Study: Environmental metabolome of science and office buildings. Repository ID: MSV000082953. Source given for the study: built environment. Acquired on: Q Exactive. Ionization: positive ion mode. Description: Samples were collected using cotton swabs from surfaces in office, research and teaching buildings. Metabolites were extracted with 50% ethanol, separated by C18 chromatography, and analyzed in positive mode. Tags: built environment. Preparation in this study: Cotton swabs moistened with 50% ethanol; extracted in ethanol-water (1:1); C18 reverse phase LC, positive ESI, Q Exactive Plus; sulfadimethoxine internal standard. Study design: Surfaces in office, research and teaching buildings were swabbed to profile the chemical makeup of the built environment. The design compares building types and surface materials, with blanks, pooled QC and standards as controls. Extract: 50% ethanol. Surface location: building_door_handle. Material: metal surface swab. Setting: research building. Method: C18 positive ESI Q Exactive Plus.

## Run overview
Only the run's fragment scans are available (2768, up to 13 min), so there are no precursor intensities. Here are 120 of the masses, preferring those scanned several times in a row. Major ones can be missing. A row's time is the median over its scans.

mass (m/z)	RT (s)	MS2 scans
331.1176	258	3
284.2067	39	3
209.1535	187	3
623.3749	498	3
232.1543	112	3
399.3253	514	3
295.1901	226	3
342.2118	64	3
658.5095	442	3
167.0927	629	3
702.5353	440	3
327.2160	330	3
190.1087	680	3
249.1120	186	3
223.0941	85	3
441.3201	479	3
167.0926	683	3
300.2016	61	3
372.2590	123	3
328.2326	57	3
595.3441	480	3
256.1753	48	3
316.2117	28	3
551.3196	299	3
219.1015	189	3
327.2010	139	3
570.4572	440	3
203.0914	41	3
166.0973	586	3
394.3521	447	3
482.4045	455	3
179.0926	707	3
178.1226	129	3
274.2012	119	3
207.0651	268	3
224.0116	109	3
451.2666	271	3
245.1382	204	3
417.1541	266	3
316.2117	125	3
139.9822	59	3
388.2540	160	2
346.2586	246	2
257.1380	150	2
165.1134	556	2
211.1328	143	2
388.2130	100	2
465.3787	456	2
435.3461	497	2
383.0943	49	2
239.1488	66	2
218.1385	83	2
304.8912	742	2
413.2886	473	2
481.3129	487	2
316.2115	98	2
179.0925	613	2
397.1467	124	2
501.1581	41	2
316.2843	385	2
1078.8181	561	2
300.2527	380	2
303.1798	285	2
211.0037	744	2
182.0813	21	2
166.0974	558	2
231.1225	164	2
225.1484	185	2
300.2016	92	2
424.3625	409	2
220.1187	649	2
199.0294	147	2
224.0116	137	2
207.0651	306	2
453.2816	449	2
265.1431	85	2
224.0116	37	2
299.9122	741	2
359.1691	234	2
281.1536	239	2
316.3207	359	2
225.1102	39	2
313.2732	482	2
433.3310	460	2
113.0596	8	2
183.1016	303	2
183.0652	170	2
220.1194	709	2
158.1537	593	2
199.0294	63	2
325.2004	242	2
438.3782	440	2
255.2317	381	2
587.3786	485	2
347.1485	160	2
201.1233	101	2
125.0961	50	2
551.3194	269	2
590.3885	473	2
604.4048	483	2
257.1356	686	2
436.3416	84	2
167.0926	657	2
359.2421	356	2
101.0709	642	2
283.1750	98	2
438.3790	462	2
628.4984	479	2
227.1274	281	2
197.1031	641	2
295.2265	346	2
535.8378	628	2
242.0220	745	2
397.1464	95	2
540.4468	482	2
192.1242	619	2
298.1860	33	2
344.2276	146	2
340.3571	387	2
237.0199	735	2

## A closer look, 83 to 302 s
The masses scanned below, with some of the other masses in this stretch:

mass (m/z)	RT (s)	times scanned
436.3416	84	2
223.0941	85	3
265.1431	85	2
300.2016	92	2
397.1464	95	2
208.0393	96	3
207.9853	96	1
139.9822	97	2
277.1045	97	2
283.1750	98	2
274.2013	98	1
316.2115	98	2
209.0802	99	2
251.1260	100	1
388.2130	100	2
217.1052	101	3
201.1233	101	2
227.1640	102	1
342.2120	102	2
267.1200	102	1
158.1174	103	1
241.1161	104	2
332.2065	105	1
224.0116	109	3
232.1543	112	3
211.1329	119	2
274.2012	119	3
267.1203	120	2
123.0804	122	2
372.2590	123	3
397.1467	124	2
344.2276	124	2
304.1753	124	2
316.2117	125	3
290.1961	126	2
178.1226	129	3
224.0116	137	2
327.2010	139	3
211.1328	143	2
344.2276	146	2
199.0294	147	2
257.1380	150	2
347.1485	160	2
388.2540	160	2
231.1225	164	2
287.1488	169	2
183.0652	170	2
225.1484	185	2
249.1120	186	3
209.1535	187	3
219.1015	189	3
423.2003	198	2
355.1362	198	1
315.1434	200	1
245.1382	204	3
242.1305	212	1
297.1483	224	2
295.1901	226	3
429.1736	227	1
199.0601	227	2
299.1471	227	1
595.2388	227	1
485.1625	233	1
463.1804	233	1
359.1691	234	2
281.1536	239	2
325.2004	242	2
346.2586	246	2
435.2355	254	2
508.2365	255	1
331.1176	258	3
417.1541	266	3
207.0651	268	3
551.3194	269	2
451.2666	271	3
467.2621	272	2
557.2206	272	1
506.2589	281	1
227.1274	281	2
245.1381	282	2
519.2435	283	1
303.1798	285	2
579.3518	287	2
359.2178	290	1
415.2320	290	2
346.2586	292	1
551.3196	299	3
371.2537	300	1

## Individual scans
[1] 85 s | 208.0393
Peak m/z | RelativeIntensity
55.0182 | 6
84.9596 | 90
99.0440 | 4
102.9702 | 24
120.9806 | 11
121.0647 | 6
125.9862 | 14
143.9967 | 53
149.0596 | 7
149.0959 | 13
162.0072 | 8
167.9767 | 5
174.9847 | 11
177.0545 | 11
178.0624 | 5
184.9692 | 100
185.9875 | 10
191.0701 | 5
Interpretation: By mass alone: 55.0182 C3H3O+.

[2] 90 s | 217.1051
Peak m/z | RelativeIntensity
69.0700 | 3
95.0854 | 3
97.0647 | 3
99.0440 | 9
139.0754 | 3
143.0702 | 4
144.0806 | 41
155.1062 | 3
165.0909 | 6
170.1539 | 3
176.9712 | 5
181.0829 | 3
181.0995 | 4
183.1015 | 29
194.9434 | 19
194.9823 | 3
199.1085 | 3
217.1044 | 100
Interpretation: By mass alone: 155.1062 C9H15O2+, 143.0702 C7H11O3+, 99.0440 C5H7O2+, 97.0647 C6H9O+, 95.0854 C7H11+.

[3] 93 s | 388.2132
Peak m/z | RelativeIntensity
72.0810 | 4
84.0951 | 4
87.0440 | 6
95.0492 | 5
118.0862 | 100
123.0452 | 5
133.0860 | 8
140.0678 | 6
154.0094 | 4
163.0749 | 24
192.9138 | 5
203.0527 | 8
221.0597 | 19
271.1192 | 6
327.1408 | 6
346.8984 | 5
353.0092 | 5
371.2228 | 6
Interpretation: Tentative composition C22H30NO5+. This scan alone may not settle the call. Confidence 0.75.
Peak assignments: 163.0749: C10H11O2+ | 118.0862: C5H12NO2+ | 95.0492: C6H7O+ | 87.0440: C4H7O2+ | 72.0810: C4H10N+

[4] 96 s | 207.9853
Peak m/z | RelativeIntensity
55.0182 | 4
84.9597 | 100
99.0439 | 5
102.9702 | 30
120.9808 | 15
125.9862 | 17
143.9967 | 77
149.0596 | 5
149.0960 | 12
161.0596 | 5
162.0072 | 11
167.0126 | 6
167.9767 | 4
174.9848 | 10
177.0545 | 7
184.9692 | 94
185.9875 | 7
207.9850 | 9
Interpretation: Likely calcium adduct ion: CaC6H6N3OS+. Confidence 0.61.

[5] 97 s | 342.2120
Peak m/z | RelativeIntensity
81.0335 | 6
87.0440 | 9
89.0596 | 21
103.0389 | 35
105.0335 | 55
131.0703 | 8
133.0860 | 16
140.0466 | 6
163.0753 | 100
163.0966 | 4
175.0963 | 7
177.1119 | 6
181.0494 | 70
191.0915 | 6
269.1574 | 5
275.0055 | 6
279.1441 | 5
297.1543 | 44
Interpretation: Likely formula C14H28O8 ([M+NH4]+, ion C14H32NO8+). Confidence 0.87.
Structure candidates for C14H28O8 [M+NH4]+, most likely first: CCOC(=O)COCCOCCOCCOCCOCCO, p=0.12 | other, p=0.88
Peak assignments: 297.1543: C12H25O8+ | 279.1441: C12H23O7+ | 181.0494: C9H9O4+ | 177.1119: C8H17O4+ | 175.0963: C8H15O4+ | 163.0753: C10H11O2+ | 133.0860: C6H13O3+ | 131.0703: C6H11O3+ | 105.0335: C7H5O+ | 103.0389: C4H7O3+ | 89.0596: C4H9O2+ | 87.0440: C4H7O2+ | 81.0335: C5H5O+

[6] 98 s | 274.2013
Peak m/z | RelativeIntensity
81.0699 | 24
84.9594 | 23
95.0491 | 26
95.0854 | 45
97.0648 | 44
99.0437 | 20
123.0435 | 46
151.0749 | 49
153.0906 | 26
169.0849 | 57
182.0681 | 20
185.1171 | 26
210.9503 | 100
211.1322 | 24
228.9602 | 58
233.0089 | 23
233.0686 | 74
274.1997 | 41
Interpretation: Tentative composition C14H28NO4+.

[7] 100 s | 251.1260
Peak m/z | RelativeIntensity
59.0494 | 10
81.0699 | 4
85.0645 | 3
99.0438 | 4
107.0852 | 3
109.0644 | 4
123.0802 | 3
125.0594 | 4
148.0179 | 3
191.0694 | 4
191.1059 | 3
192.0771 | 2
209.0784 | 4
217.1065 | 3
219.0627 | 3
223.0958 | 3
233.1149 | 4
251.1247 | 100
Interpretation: Tentative composition C12H20NaO4+. This scan alone may not settle the call. Confidence 0.61.
Peak assignments: 251.1247: C12H20NaO4+ (precursor) | 233.1149: C12H18NaO3+ | 209.0784: C9H14NaO4+ | 191.1059: C12H15O2+ | 125.0594: C7H9O2+ | 123.0802: C8H11O+ | 109.0644: C7H9O+ | 107.0852: C8H11+ | 99.0438: C5H7O2+ | 85.0645: C5H9O+ | 81.0699: C6H9+ | 59.0494: C3H7O+

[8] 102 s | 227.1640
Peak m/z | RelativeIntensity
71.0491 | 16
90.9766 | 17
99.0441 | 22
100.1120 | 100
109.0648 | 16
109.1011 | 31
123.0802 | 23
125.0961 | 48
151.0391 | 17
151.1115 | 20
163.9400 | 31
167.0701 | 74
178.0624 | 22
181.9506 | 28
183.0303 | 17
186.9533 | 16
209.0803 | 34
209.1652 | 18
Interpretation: Likely formula C13H22O3 ([M+H]+, ion C13H23O3+).

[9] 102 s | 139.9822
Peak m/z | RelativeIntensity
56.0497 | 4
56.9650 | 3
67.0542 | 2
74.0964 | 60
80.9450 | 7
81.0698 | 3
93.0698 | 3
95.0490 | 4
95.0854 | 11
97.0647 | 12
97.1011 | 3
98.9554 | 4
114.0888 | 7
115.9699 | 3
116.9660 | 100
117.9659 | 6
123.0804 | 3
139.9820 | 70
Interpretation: Likely inorganic or metal-containing ion. This scan alone may not settle the call. Confidence 0.78.

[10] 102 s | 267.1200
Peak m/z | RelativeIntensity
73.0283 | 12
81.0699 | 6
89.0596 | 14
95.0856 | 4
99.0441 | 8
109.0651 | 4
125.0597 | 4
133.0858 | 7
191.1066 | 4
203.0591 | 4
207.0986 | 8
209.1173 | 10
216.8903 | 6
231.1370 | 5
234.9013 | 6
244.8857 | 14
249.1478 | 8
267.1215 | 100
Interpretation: Likely formula C12H20O5 ([M+Na]+, ion C12H20NaO5+). This scan alone may not settle the call. Confidence 0.81.
Peak assignments: 267.1215: C12H20NaO5+ (precursor) | 209.1173: C12H17O3+ | 207.0986: C10H16NaO3+ | 191.1066: C12H15O2+ | 133.0858: C6H13O3+ | 125.0597: C7H9O2+ | 109.0651: C7H9O+ | 99.0441: C5H7O2+ | 95.0856: C7H11+ | 89.0596: C4H9O2+ | 81.0699: C6H9+ | 73.0283: C3H5O2+

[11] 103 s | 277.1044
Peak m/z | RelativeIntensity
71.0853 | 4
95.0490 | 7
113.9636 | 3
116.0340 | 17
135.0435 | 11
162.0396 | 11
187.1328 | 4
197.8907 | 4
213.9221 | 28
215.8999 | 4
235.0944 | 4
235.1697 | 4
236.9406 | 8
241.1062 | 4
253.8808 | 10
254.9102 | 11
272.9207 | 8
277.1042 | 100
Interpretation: Tentative composition C13H18NaO5+. This scan alone may not settle the call.

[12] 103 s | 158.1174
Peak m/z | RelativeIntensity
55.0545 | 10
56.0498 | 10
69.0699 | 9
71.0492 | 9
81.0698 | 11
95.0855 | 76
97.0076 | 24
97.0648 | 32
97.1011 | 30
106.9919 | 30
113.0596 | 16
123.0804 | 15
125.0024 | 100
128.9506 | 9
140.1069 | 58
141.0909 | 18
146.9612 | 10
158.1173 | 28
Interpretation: Composition C8H16NO2+; not identified further. Confidence 0.99.
Peak assignments: 158.1173: C8H16NO2+ (precursor) | 141.0909: C8H13O2+ | 140.1069: C8H14NO+ | 123.0804: C8H11O+ | 113.0596: C6H9O2+ | 97.1011: C7H13+ | 97.0648: C6H9O+ | 95.0855: C7H11+ | 81.0698: C6H9+ | 71.0492: C4H7O+ | 69.0699: C5H9+ | 56.0498: C3H6N+ | 55.0545: C4H7+

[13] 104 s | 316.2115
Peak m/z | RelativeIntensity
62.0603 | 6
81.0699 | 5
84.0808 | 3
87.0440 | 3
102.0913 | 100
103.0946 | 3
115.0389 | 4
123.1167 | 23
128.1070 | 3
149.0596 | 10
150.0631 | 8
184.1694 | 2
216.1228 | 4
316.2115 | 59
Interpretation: Likely formula C16H29NO5 ([M+H]+, ion C16H30NO5+). Confidence 0.89.
Structure candidates for C16H29NO5 [M+H]+, most likely first: COC(=O)CCC(=O)OCCN1C(C)(C)CC(O)CC1(C)C, p=0.11 | CC1(C)CC(OC(=O)CCCC(=O)O)CC(C)(C)N1CCO (in silico), p=0.03 | COC(=O)CCC(=O)OC1CC(C)(C)N(CCO)C(C)(C)C1 (in silico), p=0.03 | other, p=0.83
Peak assignments: 316.2115: C16H30NO5+ (precursor) | 216.1228: C10H18NO4+ | 149.0596: C9H9O2+ | 123.1167: C9H15+ | 102.0913: C5H12NO+ | 81.0699: C6H9+ | 62.0603: C2H8NO+

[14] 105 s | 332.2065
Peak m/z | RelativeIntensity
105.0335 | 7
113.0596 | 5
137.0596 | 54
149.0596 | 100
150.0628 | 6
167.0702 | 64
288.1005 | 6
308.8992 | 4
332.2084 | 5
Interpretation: Likely formula C16H26O6 ([M+NH4]+, ion C16H30NO6+). This scan alone may not settle the call. Confidence 0.71.
Peak assignments: 332.2084: C16H30NO6+ (precursor) | 167.0702: C9H11O3+ | 149.0596: C9H9O2+ | 137.0596: C8H9O2+ | 113.0596: C6H9O2+ | 105.0335: C7H5O+

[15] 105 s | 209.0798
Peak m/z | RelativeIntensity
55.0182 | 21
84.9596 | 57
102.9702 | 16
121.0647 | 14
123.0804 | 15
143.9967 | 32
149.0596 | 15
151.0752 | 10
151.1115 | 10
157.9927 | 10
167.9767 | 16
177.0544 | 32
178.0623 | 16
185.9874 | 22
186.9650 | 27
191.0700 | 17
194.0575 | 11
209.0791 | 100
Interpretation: Precursor loses H2O to 191.0700, CH4O to 177.0544, C2H4O2 to 149.0596, C3H2O3 to 123.0804. By mass alone: 123.0804 C8H11O+, 121.0647 C8H9O+, 55.0182 C3H3O+.

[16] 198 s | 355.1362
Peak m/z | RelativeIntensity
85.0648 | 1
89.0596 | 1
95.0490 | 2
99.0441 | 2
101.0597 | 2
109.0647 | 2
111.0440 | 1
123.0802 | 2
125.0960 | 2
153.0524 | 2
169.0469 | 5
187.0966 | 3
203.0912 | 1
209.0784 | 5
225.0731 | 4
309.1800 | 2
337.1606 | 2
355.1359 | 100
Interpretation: Likely formula C15H24O8 ([M+Na]+, ion C15H24NaO8+). Confidence 0.94.
Peak assignments: 355.1359: C15H24NaO8+ (precursor) | 225.0731: C9H14NaO5+ | 209.0784: C9H14NaO4+ | 203.0912: C9H15O5+ | 187.0966: C9H15O4+ | 169.0469: C6H10NaO4+ | 153.0524: C6H10NaO3+ | 125.0960: C8H13O+ | 123.0802: C8H11O+ | 111.0440: C6H7O2+ | 109.0647: C7H9O+ | 101.0597: C5H9O2+ | 99.0441: C5H7O2+ | 95.0490: C6H7O+ | 89.0596: C4H9O2+ | 85.0648: C5H9O+

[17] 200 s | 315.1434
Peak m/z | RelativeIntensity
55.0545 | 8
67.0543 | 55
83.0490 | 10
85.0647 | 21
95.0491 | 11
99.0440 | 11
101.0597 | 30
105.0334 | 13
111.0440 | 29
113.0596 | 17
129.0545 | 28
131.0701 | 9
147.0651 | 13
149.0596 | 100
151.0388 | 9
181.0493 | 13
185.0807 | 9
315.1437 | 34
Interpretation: Tentative composition C15H23O7+. Confidence 0.78.
Peak assignments: 315.1437: C15H23O7+ (precursor) | 185.0807: C9H13O4+ | 181.0493: C9H9O4+ | 151.0388: C8H7O3+ | 149.0596: C9H9O2+ | 147.0651: C6H11O4+ | 131.0701: C6H11O3+ | 129.0545: C6H9O3+ | 113.0596: C6H9O2+ | 111.0440: C6H7O2+ | 105.0334: C7H5O+ | 101.0597: C5H9O2+ | 99.0440: C5H7O2+ | 95.0491: C6H7O+ | 85.0647: C5H9O+ | 83.0490: C5H7O+ | 67.0543: C5H7+ | 55.0545: C4H7+

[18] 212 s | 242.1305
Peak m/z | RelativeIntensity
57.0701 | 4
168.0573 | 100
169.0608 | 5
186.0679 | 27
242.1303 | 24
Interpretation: Best structure, with high confidence: threo-Dihydrobupropion, CC(NC(C)(C)C)C(O)c1cccc(Cl)c1 (C13H20ClNO, [M+H]+). Confidence 0.97. Class: Benzene and substituted derivatives.
Structure candidates for C13H20ClNO [M+H]+, most likely first: threo-Dihydrobupropion, CC(NC(C)(C)C)C(O)c1cccc(Cl)c1, p=0.97 | other, p=0.03
Peak assignments: 242.1303: C13H21ClNO+ (precursor) | 186.0679: C9H13ClNO+ | 168.0573: C9H11ClN+

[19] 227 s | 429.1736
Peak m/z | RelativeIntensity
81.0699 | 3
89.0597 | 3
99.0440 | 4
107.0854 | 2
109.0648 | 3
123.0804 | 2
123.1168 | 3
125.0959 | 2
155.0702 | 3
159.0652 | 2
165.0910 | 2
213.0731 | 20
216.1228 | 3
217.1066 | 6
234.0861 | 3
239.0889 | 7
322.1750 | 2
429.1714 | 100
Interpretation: Likely formula C18H30O10 ([M+Na]+, ion C18H30NaO10+). This scan alone may not settle the call. Confidence 0.74.
Peak assignments: 429.1714: C18H30NaO10+ (precursor) | 239.0889: C10H16NaO5+ | 234.0861: C11H15NaO4+• | 217.1066: C10H17O5+ | 213.0731: C8H14NaO5+ | 165.0910: C10H13O2+ | 159.0652: C7H11O4+ | 155.0702: C8H11O3+ | 125.0959: C8H13O+ | 123.1168: C9H15+ | 123.0804: C8H11O+ | 109.0648: C7H9O+ | 107.0854: C8H11+ | 99.0440: C5H7O2+ | 89.0597: C4H9O2+ | 81.0699: C6H9+

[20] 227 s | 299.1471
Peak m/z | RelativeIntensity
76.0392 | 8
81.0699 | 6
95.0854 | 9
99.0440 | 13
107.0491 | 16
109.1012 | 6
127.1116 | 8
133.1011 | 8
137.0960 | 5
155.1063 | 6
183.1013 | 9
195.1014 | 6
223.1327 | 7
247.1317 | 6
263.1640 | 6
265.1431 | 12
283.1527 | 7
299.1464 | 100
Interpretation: A weak lead: MG 10:1;O2, C13H24O6, [M+Na]+. This ion alone may not settle the call. Confidence 0.61.
Peak assignments: 299.1464: C13H24NaO6+ (precursor) | 223.1327: C13H19O3+ | 195.1014: C11H15O3+ | 183.1013: C10H15O3+ | 155.1063: C9H15O2+ | 137.0960: C9H13O+ | 133.1011: C10H13+ | 127.1116: C8H15O+ | 109.1012: C8H13+ | 107.0491: C7H7O+ | 99.0440: C5H7O2+ | 95.0854: C7H11+ | 81.0699: C6H9+

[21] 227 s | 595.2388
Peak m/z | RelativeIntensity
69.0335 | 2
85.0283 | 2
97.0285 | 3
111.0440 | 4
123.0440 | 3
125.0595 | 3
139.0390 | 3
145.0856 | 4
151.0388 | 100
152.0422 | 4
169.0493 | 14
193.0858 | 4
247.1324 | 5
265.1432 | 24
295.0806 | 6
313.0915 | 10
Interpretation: Tentative composition C29H39O13+. Confidence 0.81.
Peak assignments: 313.0915: C14H17O8+ | 295.0806: C14H15O7+ | 265.1432: C15H21O4+ | 247.1324: C15H19O3+ | 193.0858: C11H13O3+ | 169.0493: C8H9O4+ | 151.0388: C8H7O3+ | 145.0856: C7H13O3+

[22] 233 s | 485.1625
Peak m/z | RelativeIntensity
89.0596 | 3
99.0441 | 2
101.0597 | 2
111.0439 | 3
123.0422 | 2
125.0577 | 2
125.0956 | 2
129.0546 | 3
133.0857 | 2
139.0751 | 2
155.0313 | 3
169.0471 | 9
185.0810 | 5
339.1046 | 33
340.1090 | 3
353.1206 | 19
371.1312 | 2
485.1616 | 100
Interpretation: Likely formula C20H30O12 ([M+Na]+, ion C20H30NaO12+). Confidence 0.91.
Peak assignments: 485.1616: C20H30NaO12+ (precursor) | 371.1312: C15H24NaO9+ | 353.1206: C15H22NaO8+ | 339.1046: C14H20NaO8+ | 185.0810: C9H13O4+ | 169.0471: C6H10NaO4+ | 155.0313: C5H8NaO4+ | 139.0751: C8H11O2+ | 133.0857: C6H13O3+ | 129.0546: C6H9O3+ | 125.0956: C8H13O+ | 125.0577: C5H10NaO2+ | 123.0422: C5H8NaO2+ | 111.0439: C6H7O2+ | 101.0597: C5H9O2+ | 99.0441: C5H7O2+ | 89.0596: C4H9O2+

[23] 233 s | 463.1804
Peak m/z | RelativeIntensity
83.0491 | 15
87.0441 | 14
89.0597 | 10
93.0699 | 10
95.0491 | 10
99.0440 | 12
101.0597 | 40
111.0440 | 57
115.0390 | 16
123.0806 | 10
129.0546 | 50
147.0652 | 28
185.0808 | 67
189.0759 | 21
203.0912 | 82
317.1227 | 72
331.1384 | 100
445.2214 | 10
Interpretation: Appears at about the same time as scan 22, and together they fit one molecule, C20H30O12, as [M+Na]+ there and [M+H]+ here. The ion is then C20H31O12+.
Peak assignments: 331.1384: C15H23O8+ | 317.1227: C14H21O8+ | 203.0912: C9H15O5+ | 189.0759: C8H13O5+ | 185.0808: C9H13O4+ | 147.0652: C6H11O4+ | 129.0546: C6H9O3+ | 123.0806: C8H11O+ | 115.0390: C5H7O3+ | 111.0440: C6H7O2+ | 101.0597: C5H9O2+ | 99.0440: C5H7O2+ | 95.0491: C6H7O+ | 93.0699: C7H9+ | 89.0597: C4H9O2+ | 87.0441: C4H7O2+ | 83.0491: C5H7O+

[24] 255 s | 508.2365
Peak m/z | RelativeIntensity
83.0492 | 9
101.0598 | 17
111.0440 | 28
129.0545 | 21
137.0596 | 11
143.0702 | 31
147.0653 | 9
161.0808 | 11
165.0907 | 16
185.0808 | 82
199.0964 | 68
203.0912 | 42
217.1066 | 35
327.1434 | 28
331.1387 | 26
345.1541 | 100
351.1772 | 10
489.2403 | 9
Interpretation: Likely formula C22H34O12 ([M+NH4]+, ion C22H38NO12+). Confidence 0.92.
Peak assignments: 345.1541: C16H25O8+ | 331.1387: C15H23O8+ | 327.1434: C16H23O7+ | 217.1066: C10H17O5+ | 203.0912: C9H15O5+ | 199.0964: C10H15O4+ | 185.0808: C9H13O4+ | 165.0907: C10H13O2+ | 161.0808: C7H13O4+ | 147.0653: C6H11O4+ | 143.0702: C7H11O3+ | 137.0596: C8H9O2+ | 129.0545: C6H9O3+ | 111.0440: C6H7O2+ | 101.0598: C5H9O2+ | 83.0492: C5H7O+

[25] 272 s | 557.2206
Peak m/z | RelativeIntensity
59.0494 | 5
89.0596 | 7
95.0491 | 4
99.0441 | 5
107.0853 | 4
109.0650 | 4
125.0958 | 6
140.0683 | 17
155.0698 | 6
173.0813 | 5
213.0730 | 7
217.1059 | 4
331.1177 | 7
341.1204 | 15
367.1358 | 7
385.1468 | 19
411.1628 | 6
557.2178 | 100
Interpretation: Likely formula C24H38O13 ([M+Na]+, ion C24H38NaO13+). Confidence 0.96.
Peak assignments: 557.2178: C24H38NaO13+ (precursor) | 411.1628: C18H28NaO9+ | 385.1468: C16H26NaO9+ | 367.1358: C16H24NaO8+ | 341.1204: C14H22NaO8+ | 213.0730: C8H14NaO5+ | 173.0813: C8H13O4+ | 155.0698: C8H11O3+ | 125.0958: C8H13O+ | 109.0650: C7H9O+ | 107.0853: C8H11+ | 99.0441: C5H7O2+ | 95.0491: C6H7O+ | 89.0596: C4H9O2+ | 59.0494: C3H7O+

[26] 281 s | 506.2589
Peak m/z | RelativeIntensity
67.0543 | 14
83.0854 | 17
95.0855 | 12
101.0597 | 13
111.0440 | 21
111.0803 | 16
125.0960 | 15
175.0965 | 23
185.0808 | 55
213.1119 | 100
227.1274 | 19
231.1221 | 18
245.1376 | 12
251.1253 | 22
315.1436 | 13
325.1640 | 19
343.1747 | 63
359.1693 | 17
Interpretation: Tentative composition C23H40NO11+. Confidence 0.59.
Peak assignments: 359.1693: C17H27O8+ | 343.1747: C17H27O7+ | 325.1640: C17H25O6+ | 315.1436: C15H23O7+ | 245.1376: C12H21O5+ | 231.1221: C11H19O5+ | 227.1274: C12H19O4+ | 213.1119: C11H17O4+ | 185.0808: C9H13O4+ | 175.0965: C8H15O4+ | 125.0960: C8H13O+ | 111.0803: C7H11O+ | 111.0440: C6H7O2+ | 101.0597: C5H9O2+ | 95.0855: C7H11+ | 83.0854: C6H11+ | 67.0543: C5H7+

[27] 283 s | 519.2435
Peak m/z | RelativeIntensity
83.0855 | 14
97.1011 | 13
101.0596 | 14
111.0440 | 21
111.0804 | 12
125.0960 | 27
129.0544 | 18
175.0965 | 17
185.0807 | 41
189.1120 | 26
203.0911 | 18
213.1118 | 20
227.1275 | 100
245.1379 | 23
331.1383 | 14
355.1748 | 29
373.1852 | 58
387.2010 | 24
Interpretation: Ion C24H39O12+; neutral C24H38O12, RDBE 6; structure open.
Peak assignments: 387.2010: C19H31O8+ | 373.1852: C18H29O8+ | 355.1748: C18H27O7+ | 331.1383: C15H23O8+ | 245.1379: C12H21O5+ | 227.1275: C12H19O4+ | 213.1118: C11H17O4+ | 203.0911: C9H15O5+ | 189.1120: C9H17O4+ | 185.0807: C9H13O4+ | 175.0965: C8H15O4+ | 129.0544: C6H9O3+ | 125.0960: C8H13O+ | 111.0804: C7H11O+ | 111.0440: C6H7O2+ | 101.0596: C5H9O2+ | 97.1011: C7H13+ | 83.0855: C6H11+

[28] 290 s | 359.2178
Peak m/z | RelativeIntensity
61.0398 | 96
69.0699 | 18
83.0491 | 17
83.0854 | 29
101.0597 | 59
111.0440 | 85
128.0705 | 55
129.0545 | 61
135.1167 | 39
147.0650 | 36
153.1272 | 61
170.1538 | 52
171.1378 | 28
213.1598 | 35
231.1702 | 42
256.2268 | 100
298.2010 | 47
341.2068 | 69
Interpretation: Ion C17H31N2O6+; neutral C17H30N2O6, RDBE 4; structure open.
Peak assignments: 341.2068: C17H29N2O5+ | 298.2010: C16H28NO4+ | 256.2268: C15H30NO2+ | 231.1702: C11H23N2O3+ | 213.1598: C11H21N2O2+ | 171.1378: C10H19O2+ | 170.1538: C10H20NO+ | 153.1272: C10H17O+ | 147.0650: C6H11O4+ | 135.1167: C10H15+ | 129.0545: C6H9O3+ | 128.0705: C6H10NO2+ | 111.0440: C6H7O2+ | 101.0597: C5H9O2+ | 83.0854: C6H11+ | 83.0491: C5H7O+ | 69.0699: C5H9+

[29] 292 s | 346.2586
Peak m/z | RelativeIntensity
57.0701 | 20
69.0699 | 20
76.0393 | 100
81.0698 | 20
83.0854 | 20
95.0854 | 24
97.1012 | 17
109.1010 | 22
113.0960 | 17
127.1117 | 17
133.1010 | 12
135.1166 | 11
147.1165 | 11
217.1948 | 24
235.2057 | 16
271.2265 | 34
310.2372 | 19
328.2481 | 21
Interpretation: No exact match. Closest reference: 3-hydroxytetradecanoyl glycine, CCCCCCCCCCCC(O)CC(=O)NCC(=O)O ([M+H]+ 302.2326), shifted by +44.0262 (+C2H4O). Formula C18H35NO5, [M+H]+. The scaffold is a hypothesis.
Peak assignments: 328.2481: C18H34NO4+ | 235.2057: C16H27O+ | 135.1166: C10H15+ | 127.1117: C8H15O+ | 113.0960: C7H13O+ | 109.1010: C8H13+ | 97.1012: C7H13+ | 95.0854: C7H11+ | 83.0854: C6H11+ | 81.0698: C6H9+ | 76.0393: C2H6NO2+ | 69.0699: C5H9+ | 57.0701: C4H9+

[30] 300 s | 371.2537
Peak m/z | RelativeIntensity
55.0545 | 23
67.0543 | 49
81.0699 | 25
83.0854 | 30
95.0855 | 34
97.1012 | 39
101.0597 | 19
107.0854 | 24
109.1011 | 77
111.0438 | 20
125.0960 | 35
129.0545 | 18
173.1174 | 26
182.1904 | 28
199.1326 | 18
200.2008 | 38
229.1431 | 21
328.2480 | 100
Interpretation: Tentative composition C19H35N2O5+. This ion alone may not settle the call. Confidence 0.87.
Peak assignments: 328.2480: C18H34NO4+ | 229.1431: C12H21O4+ | 200.2008: C12H26NO+ | 199.1326: C11H19O3+ | 182.1904: C12H24N+ | 173.1174: C9H17O3+ | 129.0545: C6H9O3+ | 125.0960: C8H13O+ | 111.0438: C6H7O2+ | 109.1011: C8H13+ | 107.0854: C8H11+ | 101.0597: C5H9O2+ | 97.1012: C7H13+ | 95.0855: C7H11+ | 83.0854: C6H11+ | 81.0699: C6H9+ | 67.0543: C5H7+ | 55.0545: C4H7+

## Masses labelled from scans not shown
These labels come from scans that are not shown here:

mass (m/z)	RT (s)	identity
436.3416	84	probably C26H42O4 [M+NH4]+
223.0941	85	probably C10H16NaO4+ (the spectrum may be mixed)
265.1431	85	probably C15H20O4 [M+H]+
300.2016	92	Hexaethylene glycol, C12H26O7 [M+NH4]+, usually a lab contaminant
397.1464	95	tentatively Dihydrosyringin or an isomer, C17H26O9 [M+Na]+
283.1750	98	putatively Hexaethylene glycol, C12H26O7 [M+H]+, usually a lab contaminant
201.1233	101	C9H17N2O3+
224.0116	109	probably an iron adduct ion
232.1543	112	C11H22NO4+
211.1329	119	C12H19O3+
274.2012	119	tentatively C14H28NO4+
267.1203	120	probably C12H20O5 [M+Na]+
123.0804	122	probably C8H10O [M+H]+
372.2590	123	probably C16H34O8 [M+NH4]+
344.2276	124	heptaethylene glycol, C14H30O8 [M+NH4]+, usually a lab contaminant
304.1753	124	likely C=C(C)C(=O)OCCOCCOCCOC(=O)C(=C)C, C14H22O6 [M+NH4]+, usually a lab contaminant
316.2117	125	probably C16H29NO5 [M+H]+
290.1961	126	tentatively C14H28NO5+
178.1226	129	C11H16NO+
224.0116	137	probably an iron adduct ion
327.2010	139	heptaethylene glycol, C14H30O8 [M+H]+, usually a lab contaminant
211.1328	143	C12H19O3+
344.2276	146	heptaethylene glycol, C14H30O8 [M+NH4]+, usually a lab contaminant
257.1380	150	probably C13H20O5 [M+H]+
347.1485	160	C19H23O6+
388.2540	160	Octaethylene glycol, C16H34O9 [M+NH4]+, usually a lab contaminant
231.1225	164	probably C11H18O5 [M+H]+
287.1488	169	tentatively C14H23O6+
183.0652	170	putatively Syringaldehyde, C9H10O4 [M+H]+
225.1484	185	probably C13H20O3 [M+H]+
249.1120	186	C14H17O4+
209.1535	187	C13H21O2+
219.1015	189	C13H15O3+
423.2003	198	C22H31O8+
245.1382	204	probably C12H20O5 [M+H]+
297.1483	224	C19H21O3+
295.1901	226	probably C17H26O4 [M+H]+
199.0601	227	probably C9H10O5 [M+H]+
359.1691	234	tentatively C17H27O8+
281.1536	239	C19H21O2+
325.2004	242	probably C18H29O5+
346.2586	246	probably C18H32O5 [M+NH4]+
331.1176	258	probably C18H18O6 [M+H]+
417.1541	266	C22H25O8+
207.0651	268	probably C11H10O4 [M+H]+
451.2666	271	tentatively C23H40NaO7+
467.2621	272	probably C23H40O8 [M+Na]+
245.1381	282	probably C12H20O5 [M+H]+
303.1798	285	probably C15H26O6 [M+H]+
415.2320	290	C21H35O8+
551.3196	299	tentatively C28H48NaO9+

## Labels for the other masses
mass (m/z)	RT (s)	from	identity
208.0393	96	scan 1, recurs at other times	not assigned (perhaps background, or a peak's tail)
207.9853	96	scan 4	probably a calcium adduct ion
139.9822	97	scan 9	probably an inorganic or metal-containing ion
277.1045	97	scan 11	tentatively C13H18NaO5+
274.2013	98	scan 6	tentatively C14H28NO4+
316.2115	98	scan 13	probably C16H29NO5 [M+H]+
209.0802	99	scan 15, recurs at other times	not assigned (perhaps background, or a peak's tail)
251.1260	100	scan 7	tentatively C12H20NaO4+
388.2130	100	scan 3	tentatively C22H30NO5+
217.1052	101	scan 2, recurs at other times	not assigned (perhaps background, or a peak's tail)
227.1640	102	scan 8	probably C13H22O3 [M+H]+
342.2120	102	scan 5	probably C14H28O8 [M+NH4]+
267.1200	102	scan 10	probably C12H20O5 [M+Na]+
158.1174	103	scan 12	C8H16NO2+
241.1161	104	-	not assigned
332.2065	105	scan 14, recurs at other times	probably C16H26O6 [M+NH4]+ (perhaps background, or a peak's tail)
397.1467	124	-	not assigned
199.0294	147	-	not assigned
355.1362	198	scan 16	probably C15H24O8 [M+Na]+
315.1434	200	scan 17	tentatively C15H23O7+
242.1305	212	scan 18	threo-Dihydrobupropion, C13H20ClNO [M+H]+
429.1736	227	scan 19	probably C18H30O10 [M+Na]+
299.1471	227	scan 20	tentatively MG 10:1;O2, C13H24O6 [M+Na]+
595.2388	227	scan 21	tentatively C29H39O13+
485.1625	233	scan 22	probably C20H30O12 [M+Na]+
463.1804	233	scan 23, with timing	probably [M+H]+ of the molecule that gives 485.1625 (C20H30O12)
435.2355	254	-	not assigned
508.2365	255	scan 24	probably C22H34O12 [M+NH4]+
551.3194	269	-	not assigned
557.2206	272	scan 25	probably C24H38O13 [M+Na]+
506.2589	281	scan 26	tentatively C23H40NO11+
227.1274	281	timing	probably [M+H-H2O]+ of the molecule that gives 245.1381 (C12H20O5)
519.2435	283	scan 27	C24H39O12+
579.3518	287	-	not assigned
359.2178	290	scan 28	C17H31N2O6+
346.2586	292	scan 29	probably C18H35NO5 [M+H]+
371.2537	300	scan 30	tentatively C19H35N2O5+

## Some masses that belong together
- At 233 s, 2 masses probably come from one molecule, C20H30O12: 485.1625 [M+Na]+ and 463.1804 [M+H]+.
- At 282 s, 2 masses probably come from one molecule, C12H20O5: 245.1381 [M+H]+ and 227.1274 [M+H-H2O]+.